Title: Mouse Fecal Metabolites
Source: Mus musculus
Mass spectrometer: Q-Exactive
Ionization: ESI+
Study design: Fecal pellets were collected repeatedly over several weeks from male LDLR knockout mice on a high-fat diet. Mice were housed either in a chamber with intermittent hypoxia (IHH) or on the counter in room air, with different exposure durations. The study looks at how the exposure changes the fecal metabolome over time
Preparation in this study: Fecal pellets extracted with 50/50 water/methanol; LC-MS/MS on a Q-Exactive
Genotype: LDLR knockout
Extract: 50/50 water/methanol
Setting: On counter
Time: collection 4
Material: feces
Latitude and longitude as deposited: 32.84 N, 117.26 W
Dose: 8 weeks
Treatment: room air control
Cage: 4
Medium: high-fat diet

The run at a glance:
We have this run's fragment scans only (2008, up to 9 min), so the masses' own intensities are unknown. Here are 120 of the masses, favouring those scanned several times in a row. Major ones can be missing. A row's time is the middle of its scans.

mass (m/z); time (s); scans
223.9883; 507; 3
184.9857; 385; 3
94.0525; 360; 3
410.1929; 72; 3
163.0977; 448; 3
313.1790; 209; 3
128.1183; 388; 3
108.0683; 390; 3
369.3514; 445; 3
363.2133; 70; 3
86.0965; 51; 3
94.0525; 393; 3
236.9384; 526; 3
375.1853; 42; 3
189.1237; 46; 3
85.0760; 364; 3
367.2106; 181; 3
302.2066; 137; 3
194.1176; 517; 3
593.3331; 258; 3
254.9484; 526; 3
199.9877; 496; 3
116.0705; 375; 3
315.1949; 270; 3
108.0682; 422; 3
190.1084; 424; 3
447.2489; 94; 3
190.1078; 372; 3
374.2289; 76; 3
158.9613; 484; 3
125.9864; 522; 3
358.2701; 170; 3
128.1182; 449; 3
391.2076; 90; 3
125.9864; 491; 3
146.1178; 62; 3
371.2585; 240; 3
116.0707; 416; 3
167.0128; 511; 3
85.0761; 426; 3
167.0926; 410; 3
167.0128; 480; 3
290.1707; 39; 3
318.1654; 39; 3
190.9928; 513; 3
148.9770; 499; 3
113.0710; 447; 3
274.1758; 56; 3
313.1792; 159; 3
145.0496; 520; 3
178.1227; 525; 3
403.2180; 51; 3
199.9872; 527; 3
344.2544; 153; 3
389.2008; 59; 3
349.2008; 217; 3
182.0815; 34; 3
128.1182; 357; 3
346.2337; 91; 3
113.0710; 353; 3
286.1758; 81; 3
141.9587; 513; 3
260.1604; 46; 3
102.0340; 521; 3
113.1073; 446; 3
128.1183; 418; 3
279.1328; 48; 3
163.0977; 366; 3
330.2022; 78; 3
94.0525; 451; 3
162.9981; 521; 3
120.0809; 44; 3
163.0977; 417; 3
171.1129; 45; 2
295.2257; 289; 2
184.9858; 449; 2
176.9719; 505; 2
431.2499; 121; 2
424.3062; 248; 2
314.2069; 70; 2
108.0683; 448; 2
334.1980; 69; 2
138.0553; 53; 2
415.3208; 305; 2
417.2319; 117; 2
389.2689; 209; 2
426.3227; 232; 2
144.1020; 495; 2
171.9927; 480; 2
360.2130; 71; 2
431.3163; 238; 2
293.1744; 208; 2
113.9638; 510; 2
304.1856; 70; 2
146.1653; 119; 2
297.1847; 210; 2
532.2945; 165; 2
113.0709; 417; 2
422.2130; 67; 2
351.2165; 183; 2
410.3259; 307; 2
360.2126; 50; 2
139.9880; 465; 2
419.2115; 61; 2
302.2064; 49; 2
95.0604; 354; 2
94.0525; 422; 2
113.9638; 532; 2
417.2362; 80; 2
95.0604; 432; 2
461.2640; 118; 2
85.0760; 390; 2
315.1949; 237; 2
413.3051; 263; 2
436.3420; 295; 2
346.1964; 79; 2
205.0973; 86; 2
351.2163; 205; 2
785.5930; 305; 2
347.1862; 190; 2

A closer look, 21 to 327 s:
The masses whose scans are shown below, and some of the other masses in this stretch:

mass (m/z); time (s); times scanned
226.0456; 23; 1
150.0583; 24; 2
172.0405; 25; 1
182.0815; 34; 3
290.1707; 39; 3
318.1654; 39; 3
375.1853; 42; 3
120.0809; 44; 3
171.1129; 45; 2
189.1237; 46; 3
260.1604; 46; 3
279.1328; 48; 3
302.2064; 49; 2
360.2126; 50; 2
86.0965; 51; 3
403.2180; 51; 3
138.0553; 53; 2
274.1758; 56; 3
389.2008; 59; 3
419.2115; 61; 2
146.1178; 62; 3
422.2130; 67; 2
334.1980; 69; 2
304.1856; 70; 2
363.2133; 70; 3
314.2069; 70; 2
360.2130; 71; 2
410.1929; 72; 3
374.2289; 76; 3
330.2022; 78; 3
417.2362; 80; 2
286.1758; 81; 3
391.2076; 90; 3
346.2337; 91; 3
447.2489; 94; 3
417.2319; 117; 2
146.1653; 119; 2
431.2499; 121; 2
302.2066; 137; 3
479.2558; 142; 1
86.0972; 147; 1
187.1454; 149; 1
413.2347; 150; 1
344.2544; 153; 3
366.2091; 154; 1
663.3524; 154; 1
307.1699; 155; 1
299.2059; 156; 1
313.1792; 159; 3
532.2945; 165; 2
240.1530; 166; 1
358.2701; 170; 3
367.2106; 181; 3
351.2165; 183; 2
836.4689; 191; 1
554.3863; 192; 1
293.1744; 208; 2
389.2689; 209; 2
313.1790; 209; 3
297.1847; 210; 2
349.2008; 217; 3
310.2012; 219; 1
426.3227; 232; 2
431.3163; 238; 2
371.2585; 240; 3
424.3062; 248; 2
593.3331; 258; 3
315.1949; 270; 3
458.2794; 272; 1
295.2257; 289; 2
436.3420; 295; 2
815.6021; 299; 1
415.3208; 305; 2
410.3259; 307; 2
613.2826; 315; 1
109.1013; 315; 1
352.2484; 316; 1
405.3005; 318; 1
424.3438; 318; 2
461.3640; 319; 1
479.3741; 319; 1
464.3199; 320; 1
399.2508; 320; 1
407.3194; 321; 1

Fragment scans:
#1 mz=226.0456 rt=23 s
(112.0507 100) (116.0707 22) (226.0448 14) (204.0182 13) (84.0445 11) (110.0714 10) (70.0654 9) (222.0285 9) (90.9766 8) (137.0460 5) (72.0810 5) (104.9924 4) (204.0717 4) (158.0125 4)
Ion formula probably C8H8N3O5+.
Assigned peaks:
  226.0448 precursor
  112.0507 C4H6N3O+
  110.0714 C5H8N3+
  84.0445 C4H6NO+

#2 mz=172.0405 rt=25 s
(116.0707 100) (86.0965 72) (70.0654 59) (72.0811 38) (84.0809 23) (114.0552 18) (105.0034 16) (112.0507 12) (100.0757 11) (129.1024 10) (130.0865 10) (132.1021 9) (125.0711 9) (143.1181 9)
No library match. No confident formula.

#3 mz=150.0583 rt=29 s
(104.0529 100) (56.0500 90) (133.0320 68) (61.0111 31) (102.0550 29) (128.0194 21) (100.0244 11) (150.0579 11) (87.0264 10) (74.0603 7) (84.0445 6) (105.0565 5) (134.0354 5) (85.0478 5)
[M+H]+, C5H11NO2S, C(CC(N)C(=O)O)SC, Methionine [level 2].
Assigned peaks:
  150.0579 precursor
  133.0320 C5H9O2S+ (loss of NH3)
  104.0529 C4H10NS+ (loss of CH2O2)
  102.0550 C4H8NO2+ (loss of CH4S)
  87.0264 C4H7S+ (loss of CH5NO2)
  84.0445 C4H6NO+
  74.0603 C3H8NO+ (loss of C2H4OS)
  61.0111 C2H5S+ (loss of C3H7NO2)
  56.0500 C3H6N+ (loss of C2H6O2S)

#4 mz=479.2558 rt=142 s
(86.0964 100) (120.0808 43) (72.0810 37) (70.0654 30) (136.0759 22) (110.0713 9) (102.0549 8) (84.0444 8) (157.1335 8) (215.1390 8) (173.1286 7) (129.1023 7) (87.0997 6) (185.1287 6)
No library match. No confident formula. By mass alone: 120.0808 C8H10N+, 102.0549 C4H8NO2+, 86.0964 C5H12N+, 84.0444 C4H6NO+, 72.0810 C4H10N+, 70.0654 C4H8N+. Possible markers: 120.0808 (phenylalanine immonium), 86.0964 (leucine or isoleucine immonium), 70.0654 (proline immonium).

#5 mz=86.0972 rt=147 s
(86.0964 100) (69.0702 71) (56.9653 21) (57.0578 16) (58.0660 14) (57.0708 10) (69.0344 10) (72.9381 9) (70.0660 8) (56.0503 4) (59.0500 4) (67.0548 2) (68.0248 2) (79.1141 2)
C5H12N+; most likely C5H11N as [M+H]+. No structure assigned.
Candidates for C5H11N [M+H]+, with the chance of each:
  Piperidine, C1CCNCC1: 0.32
  pentan-2-imine, CCCC(C)=N: 0.09
  none of these: 0.59
Assigned peaks:
  86.0964 precursor
  70.0660 C4H8N+ (loss of CH4)
  69.0702 C5H9+ (loss of NH3)
  58.0660 C3H8N+ (loss of C2H4)
  57.0708 C4H9+ (loss of CH3N)
  56.0503 C3H6N+ (loss of C2H6)

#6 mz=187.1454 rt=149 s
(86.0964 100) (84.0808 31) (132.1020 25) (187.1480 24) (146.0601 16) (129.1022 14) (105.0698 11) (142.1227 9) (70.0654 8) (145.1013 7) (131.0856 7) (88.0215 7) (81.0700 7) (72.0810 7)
Ion formula probably C9H19N2O2+. May be an in-source fragment.
Assigned peaks:
  142.1227 C8H16NO+ (loss of CH3NO)
  132.1020 C6H14NO2+ (loss of C3H5N)
  129.1022 C6H13N2O+ (loss of C3H6O)
  105.0698 C8H9+
  86.0964 C5H12N+
  84.0808 C5H10N+
  81.0700 C6H9+
  72.0810 C4H10N+
  70.0654 C4H8N+

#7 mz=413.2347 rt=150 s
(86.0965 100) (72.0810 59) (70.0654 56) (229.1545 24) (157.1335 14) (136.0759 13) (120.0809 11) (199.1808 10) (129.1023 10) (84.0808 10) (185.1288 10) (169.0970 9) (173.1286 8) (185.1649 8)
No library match. No confident formula. By mass alone: 120.0809 C8H10N+, 86.0965 C5H12N+, 84.0808 C5H10N+, 72.0810 C4H10N+, 70.0654 C4H8N+. Possible markers: 86.0965 (leucine or isoleucine immonium), 70.0654 (proline immonium).

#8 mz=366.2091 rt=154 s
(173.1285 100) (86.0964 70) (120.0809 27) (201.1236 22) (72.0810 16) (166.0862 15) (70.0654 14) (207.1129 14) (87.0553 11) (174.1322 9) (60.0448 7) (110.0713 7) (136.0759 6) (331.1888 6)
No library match. No confident formula. By mass alone: 120.0809 C8H10N+, 87.0553 C3H7N2O+, 86.0964 C5H12N+, 72.0810 C4H10N+, 70.0654 C4H8N+, 60.0448 C2H6NO+. Possible markers: 120.0809 (phenylalanine immonium), 86.0964 (leucine or isoleucine immonium).

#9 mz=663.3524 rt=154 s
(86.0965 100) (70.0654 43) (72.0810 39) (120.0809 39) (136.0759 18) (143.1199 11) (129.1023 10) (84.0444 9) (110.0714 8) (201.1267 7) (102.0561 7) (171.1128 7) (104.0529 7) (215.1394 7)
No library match. No confident formula. By mass alone: 120.0809 C8H10N+, 86.0965 C5H12N+, 84.0444 C4H6NO+, 72.0810 C4H10N+, 70.0654 C4H8N+. Possible markers: 120.0809 (phenylalanine immonium), 86.0965 (leucine or isoleucine immonium), 70.0654 (proline immonium).

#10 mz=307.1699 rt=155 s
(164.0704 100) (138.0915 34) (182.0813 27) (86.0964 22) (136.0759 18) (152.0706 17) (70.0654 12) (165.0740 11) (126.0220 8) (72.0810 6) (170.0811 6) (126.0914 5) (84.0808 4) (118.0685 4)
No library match. No confident formula. By mass alone: 86.0964 C5H12N+, 72.0810 C4H10N+, 70.0654 C4H8N+. Possible markers: 86.0964 (leucine or isoleucine immonium).

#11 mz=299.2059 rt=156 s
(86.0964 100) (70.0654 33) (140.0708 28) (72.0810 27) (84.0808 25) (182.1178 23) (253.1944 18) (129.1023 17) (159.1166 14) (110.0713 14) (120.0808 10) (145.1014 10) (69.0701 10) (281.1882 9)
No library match. No confident formula. By mass alone: 120.0808 C8H10N+, 86.0964 C5H12N+, 84.0808 C5H10N+, 72.0810 C4H10N+, 70.0654 C4H8N+, 69.0701 C5H9+. Possible markers: 86.0964 (leucine or isoleucine immonium), 84.0808 (lysine or pipecolate immonium), 70.0654 (proline immonium).

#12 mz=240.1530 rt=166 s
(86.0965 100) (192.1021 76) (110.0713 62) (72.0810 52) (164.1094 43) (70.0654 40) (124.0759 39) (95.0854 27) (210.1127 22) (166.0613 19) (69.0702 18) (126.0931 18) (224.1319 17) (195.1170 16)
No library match. No confident formula. By mass alone: 95.0854 C7H11+, 86.0965 C5H12N+, 72.0810 C4H10N+, 70.0654 C4H8N+, 69.0702 C5H9+. Possible markers: 86.0965 (leucine or isoleucine immonium), 70.0654 (proline immonium).

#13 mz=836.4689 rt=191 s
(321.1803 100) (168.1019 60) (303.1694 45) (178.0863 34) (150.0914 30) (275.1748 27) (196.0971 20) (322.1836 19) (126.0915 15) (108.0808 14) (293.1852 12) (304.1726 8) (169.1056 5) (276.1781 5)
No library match. No confident formula. By mass alone: 108.0808 C7H10N+.

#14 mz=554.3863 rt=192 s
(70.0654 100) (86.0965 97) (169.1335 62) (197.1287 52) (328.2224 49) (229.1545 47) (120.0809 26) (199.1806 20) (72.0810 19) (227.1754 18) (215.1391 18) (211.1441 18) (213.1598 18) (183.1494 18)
C28H52N5O6+; most likely C28H51N5O6 as [M+H]+. No structure assigned.
Assigned peaks:
  328.2224 C16H30N3O4+
  229.1545 C11H21N2O3+
  227.1754 C12H23N2O2+
  215.1391 C10H19N2O3+
  213.1598 C11H21N2O2+
  211.1441 C11H19N2O2+
  199.1806 C11H23N2O+
  197.1287 C10H17N2O2+
  183.1494 C10H19N2O+
  169.1335 C9H17N2O+
  120.0809 C8H10N+
  86.0965 C5H12N+
  72.0810 C4H10N+
  70.0654 C4H8N+

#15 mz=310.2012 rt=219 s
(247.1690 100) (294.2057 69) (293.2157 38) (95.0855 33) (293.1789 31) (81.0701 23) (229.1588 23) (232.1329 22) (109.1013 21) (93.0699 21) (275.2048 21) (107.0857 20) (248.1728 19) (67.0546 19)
Ion formula probably C17H28NO4+.
Assigned peaks:
  247.1690 C16H23O2+ (loss of CH5NO2)
  232.1329 C14H18NO2+
  229.1588 C16H21O+
  109.1013 C8H13+
  107.0857 C8H11+
  95.0855 C7H11+
  93.0699 C7H9+
  81.0701 C6H9+
  67.0546 C5H7+

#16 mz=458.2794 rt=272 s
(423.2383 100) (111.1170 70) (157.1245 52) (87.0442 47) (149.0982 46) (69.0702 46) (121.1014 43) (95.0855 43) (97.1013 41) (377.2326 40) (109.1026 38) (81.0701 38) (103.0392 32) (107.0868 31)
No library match. No confident formula. By mass alone: 121.1014 C9H13+, 111.1170 C8H15+, 103.0392 C4H7O3+, 97.1013 C7H13+, 95.0855 C7H11+, 87.0442 C4H7O2+, 81.0701 C6H9+, 69.0702 C5H9+.

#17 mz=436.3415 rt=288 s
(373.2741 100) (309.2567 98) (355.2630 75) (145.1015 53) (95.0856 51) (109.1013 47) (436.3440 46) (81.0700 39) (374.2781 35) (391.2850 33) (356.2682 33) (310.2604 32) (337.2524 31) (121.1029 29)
Ion formula C26H46NO4+; adduct and structure open.
Assigned peaks:
  436.3440 precursor
  391.2850 C24H39O4+ (loss of C2H7N)
  373.2741 C24H37O3+
  355.2630 C24H35O2+
  337.2524 C24H33O+
  309.2567 C23H33+
  145.1015 C11H13+
  109.1013 C8H13+
  95.0856 C7H11+
  81.0700 C6H9+

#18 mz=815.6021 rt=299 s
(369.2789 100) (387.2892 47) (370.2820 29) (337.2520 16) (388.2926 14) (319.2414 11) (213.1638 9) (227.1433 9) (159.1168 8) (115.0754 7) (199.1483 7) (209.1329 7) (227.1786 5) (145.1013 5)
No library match. No confident formula. By mass alone: 159.1168 C12H15+, 145.1013 C11H13+.

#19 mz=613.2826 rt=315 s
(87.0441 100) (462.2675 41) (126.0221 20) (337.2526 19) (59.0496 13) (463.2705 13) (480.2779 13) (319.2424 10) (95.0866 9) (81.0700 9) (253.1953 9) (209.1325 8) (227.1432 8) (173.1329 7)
Ion formula probably C26H49N2O10S2+.
Candidates for C26H45NO10S2 [M+NH4]+, with the chance of each:
  3-Sulfocholyltaurine, CC(CCC(=O)NCCS(=O)(=O)O)C1CCC2C3C(O)CC4CC(OS(=O)(=O)O)CCC4(C)C3CC(O)C12C: 0.16
  CC(CCC(=O)NCCS(=O)(=O)O)C1CCC2C3C(OS(=O)(=O)O)C(O)C4CC(O)CCC4(C)C3CCC12C: 0.05
  CC(CCC(=O)NCCS(=O)(=O)O)C1CCC2C3C(OS(=O)(=O)O)CC4CC(O)CCC4(C)C3CC(O)C12C: 0.05
  none of these: 0.74
Assigned peaks:
  480.2779 C22H42NO10+
  462.2675 C22H40NO9+
  253.1953 C19H25+
  227.1432 C16H19O+
  173.1329 C13H17+
  126.0221 C2H8NO3S+
  95.0866 C7H11+
  87.0441 C4H7O2+
  81.0700 C6H9+
  59.0496 C3H7O+

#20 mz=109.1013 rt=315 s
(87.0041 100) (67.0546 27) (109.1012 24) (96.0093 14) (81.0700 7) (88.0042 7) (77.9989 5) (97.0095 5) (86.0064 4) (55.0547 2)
Ion formula C8H13+; adduct and structure open. May be an in-source fragment. Some main peaks are unassigned, so the spectrum may be mixed.

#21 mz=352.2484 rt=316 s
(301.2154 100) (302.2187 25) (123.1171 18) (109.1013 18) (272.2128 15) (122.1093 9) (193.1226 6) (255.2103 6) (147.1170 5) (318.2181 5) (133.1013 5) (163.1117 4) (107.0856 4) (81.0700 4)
Ion formula probably C20H34NO4+.

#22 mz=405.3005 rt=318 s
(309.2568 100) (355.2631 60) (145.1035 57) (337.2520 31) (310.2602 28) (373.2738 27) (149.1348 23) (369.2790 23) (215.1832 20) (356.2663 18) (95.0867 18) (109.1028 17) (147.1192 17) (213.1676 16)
C25H40O4, seen as [M+H]+. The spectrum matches methyl (3alpha)-3-hydroxy-12-oxocholan-24-oate, COC(=O)CCC(C)C1CCC2C3CCC4CC(O)CCC4(C)C3CC(=O)C12C (MSI level 2).
Assigned peaks:
  373.2738 C24H37O3+ (loss of CH4O)
  369.2790 C25H37O2+ (loss of 2 H2O)
  355.2631 C24H35O2+
  337.2520 C24H33O+
  309.2568 C23H33+

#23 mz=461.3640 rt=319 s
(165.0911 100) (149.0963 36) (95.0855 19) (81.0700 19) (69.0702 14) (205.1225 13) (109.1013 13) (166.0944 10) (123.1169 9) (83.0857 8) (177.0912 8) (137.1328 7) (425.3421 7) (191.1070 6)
[M+H]+ of C29H48O4; a weak lead is 13'-carboxy-alpha-tocopherol, Cc1c(C)c2c(c(C)c1O)CCC(C)(CCCC(C)CCCC(C)CCCC(C)C(=O)O)O2 or something close to it. Likely class: Prenol lipids.
Assigned peaks:
  425.3421 C29H45O2+ (loss of 2 H2O)
  205.1225 C13H17O2+
  191.1070 C12H15O2+
  177.0912 C11H13O2+
  165.0911 C10H13O2+
  149.0963 C10H13O+
  137.1328 C10H17+
  123.1169 C9H15+
  109.1013 C8H13+
  95.0855 C7H11+
  83.0857 C6H11+
  81.0700 C6H9+
  69.0702 C5H9+

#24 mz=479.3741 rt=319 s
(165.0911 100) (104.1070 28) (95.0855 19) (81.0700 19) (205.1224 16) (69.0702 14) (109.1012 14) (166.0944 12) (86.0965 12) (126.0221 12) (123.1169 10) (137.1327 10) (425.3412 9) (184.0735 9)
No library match. No confident formula. By mass alone: 137.1327 C10H17+, 123.1169 C9H15+, 109.1012 C8H13+, 104.1070 C5H14NO+, 95.0855 C7H11+, 86.0965 C5H12N+, 81.0700 C6H9+, 69.0702 C5H9+. Possible markers: 104.1070 (choline).

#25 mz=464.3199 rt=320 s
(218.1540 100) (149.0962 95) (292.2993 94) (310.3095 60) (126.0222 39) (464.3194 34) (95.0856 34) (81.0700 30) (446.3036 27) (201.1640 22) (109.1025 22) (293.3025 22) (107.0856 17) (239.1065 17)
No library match. Ranked ion formulas (unconfirmed): C27H46NO3S+ 0.45. By mass alone: 107.0856 C8H11+, 95.0856 C7H11+, 81.0700 C6H9+.

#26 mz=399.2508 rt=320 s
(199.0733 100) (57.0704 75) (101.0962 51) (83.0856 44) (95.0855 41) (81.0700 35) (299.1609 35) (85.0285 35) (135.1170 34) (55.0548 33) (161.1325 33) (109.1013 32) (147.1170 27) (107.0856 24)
[M+H]+ of C18H39O7P; best candidate, uncertain: Tri(butoxyethyl)phosphate, CCCCOCCOP(=O)(OCCOCCCC)OCCOCCCC.
Candidates for C18H39O7P [M+H]+, with the chance of each:
  Tri(butoxyethyl)phosphate, CCCCOCCOP(=O)(OCCOCCCC)OCCOCCCC: 0.65
  tris[2-(2-methylpropoxy)ethyl] phosphate, CC(C)COCCOP(=O)(OCCOCC(C)C)OCCOCC(C)C: 0.03
  tris(2-butan-2-yloxyethyl) phosphate, CCC(C)OCCOP(=O)(OCCOC(C)CC)OCCOC(C)CC: 0.03
  none of these: 0.29
Assigned peaks:
  299.1609 C12H28O6P+
  199.0733 C6H16O5P+
  161.1325 C12H17+
  147.1170 C11H15+
  135.1170 C10H15+
  109.1013 C8H13+
  107.0856 C8H11+
  101.0962 C6H13O+
  95.0855 C7H11+
  85.0285 C4H5O2+
  83.0856 C6H11+
  81.0700 C6H9+
  57.0704 C4H9+
  55.0548 C4H7+

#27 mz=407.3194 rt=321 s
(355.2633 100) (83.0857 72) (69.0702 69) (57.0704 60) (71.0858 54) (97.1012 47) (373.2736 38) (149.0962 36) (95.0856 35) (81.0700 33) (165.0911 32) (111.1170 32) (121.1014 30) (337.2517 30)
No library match. No confident formula. By mass alone: 121.1014 C9H13+, 111.1170 C8H15+, 97.1012 C7H13+, 95.0856 C7H11+, 83.0857 C6H11+, 81.0700 C6H9+, 71.0858 C5H11+, 69.0702 C5H9+, 57.0704 C4H9+.

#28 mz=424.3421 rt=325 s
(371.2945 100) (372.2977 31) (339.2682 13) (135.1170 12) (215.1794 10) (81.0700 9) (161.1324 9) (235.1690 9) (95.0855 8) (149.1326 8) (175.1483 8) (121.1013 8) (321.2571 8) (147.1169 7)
Likely Methyl Deoxycholate, COC(=O)CCC(C)C1CCC2C3CCC4CC(O)CCC4(C)C3CC(O)C12C or a close isomer (C25H42O4, [M+NH4]+).
Candidates for C25H42O4 [M+NH4]+, with the chance of each:
  Methyl Deoxycholate, COC(=O)CCC(C)C1CCC2C3CCC4CC(O)CCC4(C)C3CC(O)C12C: 0.39
  COC(=O)CCC(C)C1CCC2C3C(O)CC4CC(O)CCC4(C)C3CCC12C: 0.08
  COC(=O)CCC(C)C1CCC2C3CC(O)C4CC(O)CCC4(C)C3CCC12C: 0.04
  COC(=O)CCC(C)C1CCC2C3CCC4CC(O)CCC4(C)C3C(O)CC12C: 0.03
  none of these: 0.46
Assigned peaks:
  371.2945 C25H39O2+ (loss of 2 H2O + NH3)
  339.2682 C24H35O+
  321.2571 C24H33+
  235.1690 C15H23O2+
  215.1794 C16H23+
  175.1483 C13H19+
  161.1324 C12H17+
  149.1326 C11H17+
  147.1169 C11H15+
  135.1170 C10H15+
  121.1013 C9H13+
  95.0855 C7H11+
  81.0700 C6H9+

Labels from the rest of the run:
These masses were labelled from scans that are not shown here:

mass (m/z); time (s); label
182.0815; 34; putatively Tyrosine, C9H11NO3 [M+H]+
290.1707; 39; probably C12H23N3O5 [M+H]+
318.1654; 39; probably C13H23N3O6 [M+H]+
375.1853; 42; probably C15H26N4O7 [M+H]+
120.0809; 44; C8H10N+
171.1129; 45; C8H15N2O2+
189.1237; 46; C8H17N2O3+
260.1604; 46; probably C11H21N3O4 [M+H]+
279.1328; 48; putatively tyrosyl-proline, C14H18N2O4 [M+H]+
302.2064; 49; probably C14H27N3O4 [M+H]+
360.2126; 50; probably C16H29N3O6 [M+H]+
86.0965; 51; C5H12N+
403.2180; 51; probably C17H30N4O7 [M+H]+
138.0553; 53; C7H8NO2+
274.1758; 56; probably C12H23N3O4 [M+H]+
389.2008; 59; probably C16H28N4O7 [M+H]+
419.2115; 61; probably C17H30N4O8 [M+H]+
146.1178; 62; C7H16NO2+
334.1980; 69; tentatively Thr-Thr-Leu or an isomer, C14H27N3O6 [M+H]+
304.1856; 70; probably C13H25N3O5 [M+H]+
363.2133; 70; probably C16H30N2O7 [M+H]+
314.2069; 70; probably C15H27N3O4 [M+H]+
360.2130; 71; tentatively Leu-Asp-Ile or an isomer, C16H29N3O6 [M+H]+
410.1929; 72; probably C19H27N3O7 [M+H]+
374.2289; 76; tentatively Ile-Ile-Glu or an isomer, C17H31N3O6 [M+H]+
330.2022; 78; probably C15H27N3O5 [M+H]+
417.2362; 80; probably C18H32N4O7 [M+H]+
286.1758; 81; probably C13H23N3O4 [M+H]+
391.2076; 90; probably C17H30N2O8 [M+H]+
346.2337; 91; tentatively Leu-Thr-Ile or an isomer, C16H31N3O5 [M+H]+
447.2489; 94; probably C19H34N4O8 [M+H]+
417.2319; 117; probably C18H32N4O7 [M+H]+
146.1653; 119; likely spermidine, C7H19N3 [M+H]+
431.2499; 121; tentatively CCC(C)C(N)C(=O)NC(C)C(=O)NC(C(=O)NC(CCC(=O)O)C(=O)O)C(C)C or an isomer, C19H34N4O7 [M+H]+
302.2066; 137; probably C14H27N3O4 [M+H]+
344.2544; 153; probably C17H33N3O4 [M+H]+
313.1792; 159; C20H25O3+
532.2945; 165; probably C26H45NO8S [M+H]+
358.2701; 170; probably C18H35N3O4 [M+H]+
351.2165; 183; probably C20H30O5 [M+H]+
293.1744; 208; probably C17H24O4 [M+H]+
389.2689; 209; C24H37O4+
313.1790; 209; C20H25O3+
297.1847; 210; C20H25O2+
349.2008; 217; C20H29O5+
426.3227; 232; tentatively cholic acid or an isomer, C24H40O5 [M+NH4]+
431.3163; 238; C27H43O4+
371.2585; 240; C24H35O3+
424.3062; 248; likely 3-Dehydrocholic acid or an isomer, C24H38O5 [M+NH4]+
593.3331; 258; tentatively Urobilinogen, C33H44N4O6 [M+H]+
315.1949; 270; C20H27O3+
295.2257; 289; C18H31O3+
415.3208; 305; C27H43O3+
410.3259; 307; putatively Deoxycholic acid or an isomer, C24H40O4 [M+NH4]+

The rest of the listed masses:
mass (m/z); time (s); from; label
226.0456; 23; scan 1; tentatively C8H8N3O5+
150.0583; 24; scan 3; putatively Methionine, C5H11NO2S [M+H]+
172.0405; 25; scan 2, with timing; probably [M+Na]+ of the molecule that gives 150.0583 (putatively Methionine)
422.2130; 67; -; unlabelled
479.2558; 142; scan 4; unlabelled
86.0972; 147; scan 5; probably C5H11N [M+H]+
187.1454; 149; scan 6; tentatively C9H19N2O2+
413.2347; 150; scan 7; unlabelled
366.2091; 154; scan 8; unlabelled
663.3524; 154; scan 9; unlabelled
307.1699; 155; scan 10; unlabelled
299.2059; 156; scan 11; unlabelled
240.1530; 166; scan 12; unlabelled
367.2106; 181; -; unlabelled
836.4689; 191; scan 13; unlabelled
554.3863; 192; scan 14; probably C28H51N5O6 [M+H]+
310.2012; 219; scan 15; tentatively C17H28NO4+
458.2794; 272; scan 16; unlabelled
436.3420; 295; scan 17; C26H46NO4+
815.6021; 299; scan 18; unlabelled
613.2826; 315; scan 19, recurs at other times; tentatively C26H49N2O10S2+ (perhaps background, or a peak's tail)
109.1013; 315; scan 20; probably C8H13+ (the spectrum may be mixed)
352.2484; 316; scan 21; tentatively C20H34NO4+
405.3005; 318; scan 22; putatively methyl (3alpha)-3-hydroxy-12-oxocholan-24-oate, C25H40O4 [M+H]+
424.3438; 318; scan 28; likely Methyl Deoxycholate or an isomer, C25H42O4 [M+NH4]+
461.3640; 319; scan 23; tentatively 13'-carboxy-alpha-tocopherol or an isomer, C29H48O4 [M+H]+
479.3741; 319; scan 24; unlabelled
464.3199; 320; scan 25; unlabelled
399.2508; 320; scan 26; tentatively Tri(butoxyethyl)phosphate, C18H39O7P [M+H]+, usually a lab contaminant
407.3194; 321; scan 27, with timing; probably [M+H]+ of the molecule that gives 424.3438 (likely Methyl Deoxycholate or an isomer)

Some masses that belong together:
- At 24 s, 2 masses probably come from one molecule, putatively Methionine (C5H11NO2S): 150.0583 [M+H]+ and 172.0405 [M+Na]+.
- At 318 s, 2 masses probably come from one molecule, likely Methyl Deoxycholate or an isomer (C25H42O4): 424.3438 [M+NH4]+ and 407.3194 [M+H]+.